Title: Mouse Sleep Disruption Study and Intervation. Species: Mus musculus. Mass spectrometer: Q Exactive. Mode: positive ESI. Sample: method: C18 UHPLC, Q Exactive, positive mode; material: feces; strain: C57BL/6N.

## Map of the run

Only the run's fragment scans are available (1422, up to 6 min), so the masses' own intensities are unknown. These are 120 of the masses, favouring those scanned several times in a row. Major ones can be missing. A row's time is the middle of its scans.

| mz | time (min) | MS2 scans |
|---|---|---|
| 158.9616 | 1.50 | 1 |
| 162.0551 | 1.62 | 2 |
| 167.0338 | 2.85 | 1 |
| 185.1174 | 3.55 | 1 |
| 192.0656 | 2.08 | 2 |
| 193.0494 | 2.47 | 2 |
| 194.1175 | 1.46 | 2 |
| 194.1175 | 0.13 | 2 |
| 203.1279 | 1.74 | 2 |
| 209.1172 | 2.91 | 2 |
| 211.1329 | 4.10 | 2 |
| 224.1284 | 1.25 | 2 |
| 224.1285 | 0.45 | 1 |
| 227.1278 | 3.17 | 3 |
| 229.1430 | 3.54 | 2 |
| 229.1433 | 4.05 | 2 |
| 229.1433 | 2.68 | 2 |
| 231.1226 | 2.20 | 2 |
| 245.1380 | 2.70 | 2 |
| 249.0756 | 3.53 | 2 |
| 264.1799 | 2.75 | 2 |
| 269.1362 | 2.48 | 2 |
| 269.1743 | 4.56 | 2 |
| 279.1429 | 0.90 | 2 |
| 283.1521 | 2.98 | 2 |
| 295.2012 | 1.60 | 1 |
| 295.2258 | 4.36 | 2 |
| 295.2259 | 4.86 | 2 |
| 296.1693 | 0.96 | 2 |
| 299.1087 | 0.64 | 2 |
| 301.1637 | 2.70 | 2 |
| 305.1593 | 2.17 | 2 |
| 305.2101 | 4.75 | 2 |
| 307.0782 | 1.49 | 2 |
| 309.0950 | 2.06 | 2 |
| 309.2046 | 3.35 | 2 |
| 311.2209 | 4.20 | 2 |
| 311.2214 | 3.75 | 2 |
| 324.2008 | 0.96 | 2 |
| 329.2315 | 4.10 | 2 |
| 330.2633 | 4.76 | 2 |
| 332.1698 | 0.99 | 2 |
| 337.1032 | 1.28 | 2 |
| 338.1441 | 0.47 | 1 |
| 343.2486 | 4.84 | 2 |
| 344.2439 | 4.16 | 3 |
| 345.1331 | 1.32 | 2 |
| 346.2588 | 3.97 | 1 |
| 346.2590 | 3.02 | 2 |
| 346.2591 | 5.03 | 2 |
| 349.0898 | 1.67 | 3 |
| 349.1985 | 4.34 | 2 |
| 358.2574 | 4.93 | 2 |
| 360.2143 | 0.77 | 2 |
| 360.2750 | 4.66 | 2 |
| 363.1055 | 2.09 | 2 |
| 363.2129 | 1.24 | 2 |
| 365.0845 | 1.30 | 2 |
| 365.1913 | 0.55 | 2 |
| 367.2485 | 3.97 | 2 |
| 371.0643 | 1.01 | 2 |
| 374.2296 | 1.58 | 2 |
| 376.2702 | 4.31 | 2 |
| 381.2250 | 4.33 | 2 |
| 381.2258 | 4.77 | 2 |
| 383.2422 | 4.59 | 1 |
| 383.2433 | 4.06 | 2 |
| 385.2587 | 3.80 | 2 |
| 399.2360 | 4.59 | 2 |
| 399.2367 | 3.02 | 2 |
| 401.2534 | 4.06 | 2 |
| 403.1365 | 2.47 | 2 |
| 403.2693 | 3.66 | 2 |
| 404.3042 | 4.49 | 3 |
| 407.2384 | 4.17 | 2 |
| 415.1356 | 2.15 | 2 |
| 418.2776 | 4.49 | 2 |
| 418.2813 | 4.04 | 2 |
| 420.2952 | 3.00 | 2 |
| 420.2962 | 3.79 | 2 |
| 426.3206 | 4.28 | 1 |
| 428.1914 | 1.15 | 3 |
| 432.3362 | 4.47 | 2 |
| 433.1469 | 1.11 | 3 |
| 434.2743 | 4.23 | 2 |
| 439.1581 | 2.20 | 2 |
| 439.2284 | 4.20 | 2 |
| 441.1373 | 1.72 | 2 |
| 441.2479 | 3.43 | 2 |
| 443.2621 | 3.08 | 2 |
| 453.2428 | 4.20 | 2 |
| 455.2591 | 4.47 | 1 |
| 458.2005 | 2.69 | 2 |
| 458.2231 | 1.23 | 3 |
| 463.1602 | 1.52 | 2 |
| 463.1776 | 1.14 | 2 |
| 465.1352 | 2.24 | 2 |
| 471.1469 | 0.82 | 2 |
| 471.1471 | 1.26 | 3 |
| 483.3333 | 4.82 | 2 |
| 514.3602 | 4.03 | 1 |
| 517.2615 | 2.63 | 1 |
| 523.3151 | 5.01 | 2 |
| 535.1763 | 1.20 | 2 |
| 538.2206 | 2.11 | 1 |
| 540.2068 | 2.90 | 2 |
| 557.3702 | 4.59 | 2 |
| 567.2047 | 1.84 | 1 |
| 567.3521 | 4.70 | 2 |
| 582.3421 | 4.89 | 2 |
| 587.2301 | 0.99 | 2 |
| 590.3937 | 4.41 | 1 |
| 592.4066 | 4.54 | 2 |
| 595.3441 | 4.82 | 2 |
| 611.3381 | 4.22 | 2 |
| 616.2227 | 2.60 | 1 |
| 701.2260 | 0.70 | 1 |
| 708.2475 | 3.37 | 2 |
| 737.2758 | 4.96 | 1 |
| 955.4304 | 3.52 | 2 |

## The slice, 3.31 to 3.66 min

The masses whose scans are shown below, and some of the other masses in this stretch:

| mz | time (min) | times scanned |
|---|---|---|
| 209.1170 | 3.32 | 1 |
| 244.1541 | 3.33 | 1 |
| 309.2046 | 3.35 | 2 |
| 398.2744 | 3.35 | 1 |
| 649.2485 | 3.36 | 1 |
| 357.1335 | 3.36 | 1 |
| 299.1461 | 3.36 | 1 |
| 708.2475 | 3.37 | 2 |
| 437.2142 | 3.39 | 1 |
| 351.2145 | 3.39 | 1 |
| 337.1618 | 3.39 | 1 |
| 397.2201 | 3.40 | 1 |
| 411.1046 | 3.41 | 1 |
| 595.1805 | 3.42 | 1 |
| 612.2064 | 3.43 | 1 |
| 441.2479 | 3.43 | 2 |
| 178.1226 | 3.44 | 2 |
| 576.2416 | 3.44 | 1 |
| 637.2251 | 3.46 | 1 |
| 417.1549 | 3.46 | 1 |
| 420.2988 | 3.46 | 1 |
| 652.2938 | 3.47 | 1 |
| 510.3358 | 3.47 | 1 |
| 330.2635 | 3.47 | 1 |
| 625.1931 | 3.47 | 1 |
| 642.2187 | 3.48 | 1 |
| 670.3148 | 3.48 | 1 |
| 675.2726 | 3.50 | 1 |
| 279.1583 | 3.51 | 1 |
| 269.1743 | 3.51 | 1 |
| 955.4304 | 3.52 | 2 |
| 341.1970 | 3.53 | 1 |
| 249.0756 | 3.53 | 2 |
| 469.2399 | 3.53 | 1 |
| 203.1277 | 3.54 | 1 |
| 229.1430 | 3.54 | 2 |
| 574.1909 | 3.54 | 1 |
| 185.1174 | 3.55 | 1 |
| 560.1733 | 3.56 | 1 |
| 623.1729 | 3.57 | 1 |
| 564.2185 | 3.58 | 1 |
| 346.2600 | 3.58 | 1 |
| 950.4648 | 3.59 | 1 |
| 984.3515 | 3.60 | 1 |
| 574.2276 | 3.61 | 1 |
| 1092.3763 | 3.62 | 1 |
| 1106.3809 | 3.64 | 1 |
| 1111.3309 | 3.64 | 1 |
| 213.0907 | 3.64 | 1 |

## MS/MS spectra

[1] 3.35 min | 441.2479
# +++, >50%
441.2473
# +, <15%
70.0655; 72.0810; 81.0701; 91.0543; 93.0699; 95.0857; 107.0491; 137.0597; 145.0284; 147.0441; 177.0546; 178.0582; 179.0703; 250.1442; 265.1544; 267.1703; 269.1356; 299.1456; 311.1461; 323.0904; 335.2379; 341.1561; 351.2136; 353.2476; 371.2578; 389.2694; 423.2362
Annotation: Neutral losses: H2O to 423.2362. By mass alone: 95.0857 C7H11+, 93.0699 C7H9+, 91.0543 C7H7+, 81.0701 C6H9+, 72.0810 C4H10N+, 70.0655 C4H8N+.

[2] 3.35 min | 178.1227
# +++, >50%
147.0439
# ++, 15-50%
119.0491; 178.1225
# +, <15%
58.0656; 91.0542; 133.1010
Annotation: Ion C11H16NO+, likely [M]+ of C11H16NO; structure open. Some main peaks are unassigned, so the spectrum may be mixed.

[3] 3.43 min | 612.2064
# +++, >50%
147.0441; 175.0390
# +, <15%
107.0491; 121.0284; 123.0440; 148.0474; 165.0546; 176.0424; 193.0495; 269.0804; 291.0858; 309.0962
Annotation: Ion C31H34NO12+, likely [M+NH4]+ of C31H30O12; structure open. (p = 0.97).
Peak formulas, by exact mass:
- 121.0284 C7H5O2+
- 123.0440 C7H7O2+
- 147.0441 C9H7O2+
- 165.0546 C9H9O3+
- 175.0390 C10H7O3+
- 193.0495 C10H9O4+
- 291.0858 C15H15O6+

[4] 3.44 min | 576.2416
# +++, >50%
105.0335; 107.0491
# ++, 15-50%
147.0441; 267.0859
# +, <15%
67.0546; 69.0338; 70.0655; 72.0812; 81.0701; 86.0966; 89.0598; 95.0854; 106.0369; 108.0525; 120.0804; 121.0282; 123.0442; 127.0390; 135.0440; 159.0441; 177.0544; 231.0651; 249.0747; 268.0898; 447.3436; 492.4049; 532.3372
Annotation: Ion formula probably C29H38NO11+. (p = 0.69).
Peak formulas, by exact mass:
- 69.0338 C4H5O+
- 89.0598 C4H9O2+
- 105.0335 C7H5O+
- 107.0491 C7H7O+
- 121.0282 C7H5O2+
- 123.0442 C7H7O2+
- 127.0390 C6H7O3+
- 135.0440 C8H7O2+
- 147.0441 C9H7O2+
- 159.0441 C10H7O2+
- 177.0544 C10H9O3+
- 231.0651 C13H11O4+
- 249.0747 C13H13O5+
- 267.0859 C13H15O6+

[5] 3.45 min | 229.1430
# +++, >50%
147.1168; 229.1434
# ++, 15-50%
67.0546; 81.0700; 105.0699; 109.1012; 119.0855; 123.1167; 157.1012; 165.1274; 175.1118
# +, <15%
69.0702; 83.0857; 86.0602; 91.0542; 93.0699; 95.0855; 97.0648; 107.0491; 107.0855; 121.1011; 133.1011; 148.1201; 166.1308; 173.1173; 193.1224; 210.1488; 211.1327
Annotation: Tentatively the lipid FA 12:2;O2 (C12H20O4, [M+H]+). (p = 0.67).
Peak formulas, by exact mass:
- 67.0546 C5H7+
- 69.0702 C5H9+
- 81.0700 C6H9+
- 83.0857 C6H11+
- 91.0542 C7H7+
- 93.0699 C7H9+
- 95.0855 C7H11+
- 97.0648 C6H9O+
- 105.0699 C8H9+
- 107.0491 C7H7O+
- 107.0855 C8H11+
- 109.1012 C8H13+
- 119.0855 C9H11+
- 121.1011 C9H13+
- 123.1167 C9H15+
- 133.1011 C10H13+
- 147.1168 C11H15+
- 157.1012 C12H13+
- 165.1274 C11H17O+
- 173.1173 C9H17O3+
- 175.1118 C12H15O+
- 193.1224 C12H17O2+
- 211.1327 C12H19O3+
- 229.1434 C12H21O4+ (precursor)

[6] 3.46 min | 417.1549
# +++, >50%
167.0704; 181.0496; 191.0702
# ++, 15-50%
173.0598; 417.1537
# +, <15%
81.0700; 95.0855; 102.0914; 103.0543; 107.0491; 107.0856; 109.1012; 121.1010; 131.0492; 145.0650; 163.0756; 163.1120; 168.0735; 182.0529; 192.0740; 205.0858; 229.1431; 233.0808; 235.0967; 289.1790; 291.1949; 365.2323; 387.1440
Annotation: Ion formula C22H25O8+; adduct and structure open. (p = 0.97). Class: Furanoid lignans.
Peak formulas, by exact mass:
- 81.0700 C6H9+
- 95.0855 C7H11+
- 103.0543 C8H7+
- 107.0491 C7H7O+
- 107.0856 C8H11+
- 109.1012 C8H13+
- 121.1010 C9H13+
- 131.0492 C9H7O+
- 145.0650 C10H9O+
- 163.0756 C10H11O2+
- 163.1120 C11H15O+
- 167.0704 C9H11O3+
- 173.0598 C11H9O2+
- 181.0496 C9H9O4+
- 191.0702 C11H11O3+
- 205.0858 C12H13O3+
- 233.0808 C13H13O4+
- 235.0967 C13H15O4+
- 387.1440 C21H23O7+
- 417.1537 C22H25O8+ (precursor)

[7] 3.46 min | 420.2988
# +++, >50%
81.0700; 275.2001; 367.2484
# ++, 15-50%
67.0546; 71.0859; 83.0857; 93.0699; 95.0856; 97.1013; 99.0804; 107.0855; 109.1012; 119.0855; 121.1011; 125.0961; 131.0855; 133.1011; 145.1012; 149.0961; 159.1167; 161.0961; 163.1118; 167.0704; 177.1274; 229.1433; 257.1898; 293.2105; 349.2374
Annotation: By mass alone: 159.1167 C12H15+, 145.1012 C11H13+, 133.1011 C10H13+, 131.0855 C10H11+, 121.1011 C9H13+, 119.0855 C9H11+, 109.1012 C8H13+, 107.0855 C8H11+, 97.1013 C7H13+, 95.0856 C7H11+, 93.0699 C7H9+, 83.0857 C6H11+, 81.0700 C6H9+, 71.0859 C5H11+, 67.0546 C5H7+.

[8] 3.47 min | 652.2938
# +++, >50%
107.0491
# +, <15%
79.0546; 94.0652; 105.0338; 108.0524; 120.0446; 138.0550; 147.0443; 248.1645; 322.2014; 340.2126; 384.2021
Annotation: Ion formula probably C34H40F2N5O6+. (p = 0.57).
Peak formulas, by exact mass:
- 94.0652 C6H8N+
- 107.0491 C7H7O+
- 138.0550 C7H8NO2+

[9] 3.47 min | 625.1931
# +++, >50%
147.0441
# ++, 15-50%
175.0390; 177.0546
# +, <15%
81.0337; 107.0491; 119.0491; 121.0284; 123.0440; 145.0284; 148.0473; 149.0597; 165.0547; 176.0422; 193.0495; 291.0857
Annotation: Ion formula C32H33O13+; adduct and structure open. (p = 0.99).
Peak formulas, by exact mass:
- 121.0284 C7H5O2+
- 123.0440 C7H7O2+
- 145.0284 C9H5O2+
- 147.0441 C9H7O2+
- 165.0547 C9H9O3+
- 175.0390 C10H7O3+
- 177.0546 C10H9O3+
- 193.0495 C10H9O4+
- 291.0857 C15H15O6+

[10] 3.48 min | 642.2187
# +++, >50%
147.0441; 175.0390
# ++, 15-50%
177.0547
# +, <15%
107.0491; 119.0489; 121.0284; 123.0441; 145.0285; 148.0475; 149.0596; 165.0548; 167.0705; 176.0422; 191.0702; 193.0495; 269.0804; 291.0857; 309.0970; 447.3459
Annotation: Ion formula probably C32H36NO13+. (p = 0.61).
Peak formulas, by exact mass:
- 107.0491 C7H7O+
- 121.0284 C7H5O2+
- 123.0441 C7H7O2+
- 147.0441 C9H7O2+
- 165.0548 C9H9O3+
- 175.0390 C10H7O3+
- 177.0547 C10H9O3+
- 191.0702 C11H11O3+
- 193.0495 C10H9O4+
- 291.0857 C15H15O6+
- 309.0970 C15H17O7+

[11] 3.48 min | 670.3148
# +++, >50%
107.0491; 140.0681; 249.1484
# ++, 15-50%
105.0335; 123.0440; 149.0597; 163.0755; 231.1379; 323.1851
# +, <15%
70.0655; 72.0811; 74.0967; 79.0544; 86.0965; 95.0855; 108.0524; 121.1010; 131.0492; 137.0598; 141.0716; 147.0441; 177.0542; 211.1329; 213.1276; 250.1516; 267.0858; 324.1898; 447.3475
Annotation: Level 4: C36H40FN7O5 | [M+H]+.
Peak formulas, by exact mass:
- 74.0967 C4H12N+
- 105.0335 C7H5O+
- 107.0491 C7H7O+
- 121.1010 C9H13+
- 123.0440 C7H7O2+
- 149.0597 C9H9O2+
- 267.0858 C6H12FN6O5+

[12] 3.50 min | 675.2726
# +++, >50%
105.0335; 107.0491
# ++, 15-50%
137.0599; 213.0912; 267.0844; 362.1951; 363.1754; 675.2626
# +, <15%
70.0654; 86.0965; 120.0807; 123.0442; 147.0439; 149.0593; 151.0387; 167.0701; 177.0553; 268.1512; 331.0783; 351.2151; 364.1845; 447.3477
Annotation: By mass alone: 86.0965 C5H12N+, 70.0654 C4H8N+.

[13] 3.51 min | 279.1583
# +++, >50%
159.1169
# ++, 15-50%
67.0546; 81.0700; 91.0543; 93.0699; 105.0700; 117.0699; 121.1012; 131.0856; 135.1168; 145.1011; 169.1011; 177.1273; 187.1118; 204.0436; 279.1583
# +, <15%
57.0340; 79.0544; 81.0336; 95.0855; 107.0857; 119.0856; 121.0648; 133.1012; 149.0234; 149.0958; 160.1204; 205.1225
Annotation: Ion formula C16H23O4+; adduct and structure open. (p = 0.99).
Peak formulas, by exact mass:
- 57.0340 C3H5O+
- 67.0546 C5H7+
- 79.0544 C6H7+
- 81.0336 C5H5O+
- 81.0700 C6H9+
- 91.0543 C7H7+
- 93.0699 C7H9+
- 95.0855 C7H11+
- 105.0700 C8H9+
- 107.0857 C8H11+
- 117.0699 C9H9+
- 119.0856 C9H11+
- 121.0648 C8H9O+
- 121.1012 C9H13+
- 131.0856 C10H11+
- 133.1012 C10H13+
- 135.1168 C10H15+
- 145.1011 C11H13+
- 149.0234 C8H5O3+
- 149.0958 C10H13O+
- 159.1169 C12H15+
- 169.1011 C13H13+
- 177.1273 C12H17O+
- 187.1118 C13H15O+
- 205.1225 C13H17O2+
- 279.1583 C16H23O4+ (precursor)

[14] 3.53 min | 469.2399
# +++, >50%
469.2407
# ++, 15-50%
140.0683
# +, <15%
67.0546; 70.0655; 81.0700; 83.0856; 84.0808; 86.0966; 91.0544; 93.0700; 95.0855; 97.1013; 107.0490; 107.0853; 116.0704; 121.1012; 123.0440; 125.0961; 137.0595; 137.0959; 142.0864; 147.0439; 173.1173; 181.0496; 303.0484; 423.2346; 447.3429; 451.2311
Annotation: Neutral losses: H2O to 451.2311, CH2O2 to 423.2346. By mass alone: 121.1012 C9H13+, 116.0704 C5H10NO2+, 107.0853 C8H11+, 97.1013 C7H13+, 95.0855 C7H11+, 93.0700 C7H9+, 91.0544 C7H7+, 86.0966 C5H12N+, 84.0808 C5H10N+, 83.0856 C6H11+, 81.0700 C6H9+, 70.0655 C4H8N+, 67.0546 C5H7+. Possible markers: 91.0544 (benzyl or tropylium), 86.0966 (leucine or isoleucine immonium), 84.0808 (lysine or pipecolate immonium).

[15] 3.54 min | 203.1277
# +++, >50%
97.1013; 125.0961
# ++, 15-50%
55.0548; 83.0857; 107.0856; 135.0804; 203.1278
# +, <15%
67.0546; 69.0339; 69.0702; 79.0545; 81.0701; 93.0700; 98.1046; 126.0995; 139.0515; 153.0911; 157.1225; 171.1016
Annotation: Tentatively COC(=O)CCCCCCCC(=O)O (C10H18O4, [M+H]+). (p = 0.66).
Peak formulas, by exact mass:
- 55.0548 C4H7+
- 67.0546 C5H7+
- 69.0339 C4H5O+
- 79.0545 C6H7+
- 81.0701 C6H9+
- 83.0857 C6H11+
- 93.0700 C7H9+
- 97.1013 C7H13+
- 107.0856 C8H11+
- 125.0961 C8H13O+
- 135.0804 C9H11O+
- 153.0911 C9H13O2+
- 157.1225 C9H17O2+
- 203.1278 C10H19O4+ (precursor)
Possible structures for C10H18O4 [M+H]+ (probability):
- COC(=O)CCCCCCCC(=O)O 0.66
- Sebacic acid, O=C(O)CCCCCCCCC(=O)O 0.09
- something else 0.25

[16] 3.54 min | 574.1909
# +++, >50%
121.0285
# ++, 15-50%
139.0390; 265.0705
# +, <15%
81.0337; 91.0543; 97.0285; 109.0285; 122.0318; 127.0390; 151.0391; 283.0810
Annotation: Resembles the [M+NH4]+ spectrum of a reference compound (O=C(OCC1OC(Oc2cc(O)c(C(=O)CCc3ccc(O)cc3)c(O)c2)C(O)C(O)C1O)c1cc(O)c(O)c(O)c1, m/z 606.1817); the precursor differs by -O2. Likely C28H28O12, observed as [M+NH4]+. The scaffold is a hypothesis.
Peak formulas, by exact mass:
- 81.0337 C5H5O+
- 97.0285 C5H5O2+
- 109.0285 C6H5O2+
- 121.0285 C7H5O2+
- 127.0390 C6H7O3+
- 139.0390 C7H7O3+
- 151.0391 C8H7O3+
- 265.0705 C13H13O6+
- 283.0810 C13H15O7+

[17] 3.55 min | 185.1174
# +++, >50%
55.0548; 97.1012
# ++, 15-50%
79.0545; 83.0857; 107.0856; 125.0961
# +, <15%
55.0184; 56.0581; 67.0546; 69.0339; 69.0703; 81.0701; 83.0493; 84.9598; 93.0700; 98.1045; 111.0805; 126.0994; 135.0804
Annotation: Appears at about the same time as scan 15, and together they fit one molecule, C10H18O4, as [M+H]+ there and [M+H-H2O]+ here. The ion is then C10H17O3+.
Peak formulas, by exact mass:
- 55.0184 C3H3O+
- 55.0548 C4H7+
- 67.0546 C5H7+
- 69.0339 C4H5O+
- 69.0703 C5H9+
- 79.0545 C6H7+
- 81.0701 C6H9+
- 83.0493 C5H7O+
- 83.0857 C6H11+
- 93.0700 C7H9+
- 97.1012 C7H13+
- 107.0856 C8H11+
- 111.0805 C7H11O+
- 125.0961 C8H13O+
- 135.0804 C9H11O+

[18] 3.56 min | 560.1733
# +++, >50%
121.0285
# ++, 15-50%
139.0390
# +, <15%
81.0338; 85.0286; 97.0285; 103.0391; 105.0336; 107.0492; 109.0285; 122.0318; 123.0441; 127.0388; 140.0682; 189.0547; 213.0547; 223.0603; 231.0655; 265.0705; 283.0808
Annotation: By mass alone: 85.0286 C4H5O2+. Candidate ion formulas, none certain: C25H31NNaO12+ 0.09.

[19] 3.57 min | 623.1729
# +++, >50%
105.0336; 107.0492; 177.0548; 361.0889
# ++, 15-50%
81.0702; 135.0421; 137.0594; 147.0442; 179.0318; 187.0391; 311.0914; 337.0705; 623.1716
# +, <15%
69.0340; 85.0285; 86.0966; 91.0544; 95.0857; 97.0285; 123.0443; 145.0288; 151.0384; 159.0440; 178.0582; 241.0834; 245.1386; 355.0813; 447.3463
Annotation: By mass alone: 123.0443 C7H7O2+, 95.0857 C7H11+, 91.0544 C7H7+, 86.0966 C5H12N+, 85.0285 C4H5O2+, 81.0702 C6H9+, 69.0340 C4H5O+.

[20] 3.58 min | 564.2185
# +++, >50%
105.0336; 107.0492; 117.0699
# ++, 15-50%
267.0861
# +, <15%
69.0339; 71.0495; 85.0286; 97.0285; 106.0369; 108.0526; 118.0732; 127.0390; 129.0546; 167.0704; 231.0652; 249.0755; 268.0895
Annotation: By mass alone: 117.0699 C9H9+, 85.0286 C4H5O2+, 71.0495 C4H7O+.

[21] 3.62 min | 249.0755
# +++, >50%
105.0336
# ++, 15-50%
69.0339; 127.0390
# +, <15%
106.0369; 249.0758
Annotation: Ion formula C13H13O5+; adduct and structure open. (p = 1.00).
Peak formulas, by exact mass:
- 69.0339 C4H5O+
- 105.0336 C7H5O+
- 127.0390 C6H7O3+
- 249.0758 C13H13O5+ (precursor)
Possible structures (probability):
- O=C(OC1C2OCC(O2)C2OC21)c1ccccc1 as [M+H]+ 0.17
- O=C(OC1COC2C(=O)COC12)c1ccccc1 as [M+H]+ 0.14
- O=C(OC1C(O)C2COC(O2)C1O)c1ccccc1 as [M+H-H2O]+ 0.05
- O=C(OC1C2COC(O2)C2OC12)c1ccccc1 as [M+H]+ (in silico) 0.03
- something else 0.61

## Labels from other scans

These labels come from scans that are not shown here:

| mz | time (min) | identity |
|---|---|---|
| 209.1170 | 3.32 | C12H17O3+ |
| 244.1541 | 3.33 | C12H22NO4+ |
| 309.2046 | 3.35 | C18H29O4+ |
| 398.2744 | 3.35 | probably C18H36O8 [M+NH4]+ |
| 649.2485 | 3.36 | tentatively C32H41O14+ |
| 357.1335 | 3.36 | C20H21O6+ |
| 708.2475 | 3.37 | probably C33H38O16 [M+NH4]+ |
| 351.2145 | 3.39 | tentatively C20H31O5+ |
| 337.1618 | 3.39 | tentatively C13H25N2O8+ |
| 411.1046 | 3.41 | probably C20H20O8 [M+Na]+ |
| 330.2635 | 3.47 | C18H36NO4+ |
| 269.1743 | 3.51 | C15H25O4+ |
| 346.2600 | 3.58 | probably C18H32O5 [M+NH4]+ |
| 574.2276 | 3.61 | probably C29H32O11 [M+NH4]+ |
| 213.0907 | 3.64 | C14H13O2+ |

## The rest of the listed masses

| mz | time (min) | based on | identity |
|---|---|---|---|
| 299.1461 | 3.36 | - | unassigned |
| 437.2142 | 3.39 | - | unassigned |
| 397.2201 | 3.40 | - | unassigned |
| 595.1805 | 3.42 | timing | probably [M+H]+ of the molecule that gives 612.2064 (C31H30O12) |
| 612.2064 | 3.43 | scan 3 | probably C31H30O12 [M+NH4]+ |
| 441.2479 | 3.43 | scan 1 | unassigned |
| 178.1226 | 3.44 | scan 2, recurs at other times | probably C11H16NO [M]+ (the spectrum may be mixed) (perhaps background, or a peak's tail) |
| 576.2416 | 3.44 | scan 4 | tentatively C29H38NO11+ |
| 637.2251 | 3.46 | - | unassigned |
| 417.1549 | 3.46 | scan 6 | C22H25O8+ |
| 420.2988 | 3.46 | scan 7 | unassigned |
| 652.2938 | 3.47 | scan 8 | tentatively C34H40F2N5O6+ |
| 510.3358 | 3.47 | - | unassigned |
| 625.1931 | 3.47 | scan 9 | C32H33O13+ |
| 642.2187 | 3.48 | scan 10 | tentatively C32H36NO13+ |
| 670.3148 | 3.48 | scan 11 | probably C36H40FN7O5 [M+H]+ |
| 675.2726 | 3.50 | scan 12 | unassigned |
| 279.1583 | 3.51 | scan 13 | C16H23O4+ |
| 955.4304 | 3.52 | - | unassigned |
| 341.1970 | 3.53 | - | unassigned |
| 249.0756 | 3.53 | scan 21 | C13H13O5+ |
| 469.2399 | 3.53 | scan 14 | unassigned |
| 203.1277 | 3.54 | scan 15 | tentatively COC(=O)CCCCCCCC(=O)O, C10H18O4 [M+H]+ |
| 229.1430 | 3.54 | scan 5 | tentatively FA 12:2;O2, C12H20O4 [M+H]+ |
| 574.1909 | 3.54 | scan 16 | probably C28H28O12 [M+NH4]+ |
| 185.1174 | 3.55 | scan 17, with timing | probably [M+H-H2O]+ of the molecule that gives 203.1277 (tentatively COC(=O)CCCCCCCC(=O)O) |
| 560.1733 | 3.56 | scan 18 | unassigned |
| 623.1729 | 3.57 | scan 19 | unassigned |
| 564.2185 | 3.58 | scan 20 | unassigned |
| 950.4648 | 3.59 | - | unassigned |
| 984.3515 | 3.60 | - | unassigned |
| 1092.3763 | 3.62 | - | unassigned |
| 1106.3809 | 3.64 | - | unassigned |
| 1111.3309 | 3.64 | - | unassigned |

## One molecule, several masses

- At 3.43 min, 2 masses probably come from one molecule, C31H30O12: 612.2064 [M+NH4]+ and 595.1805 [M+H]+.
- At 3.54 min, 2 masses probably come from one molecule, tentatively COC(=O)CCCCCCCC(=O)O (C10H18O4): 203.1277 [M+H]+ and 185.1174 [M+H-H2O]+.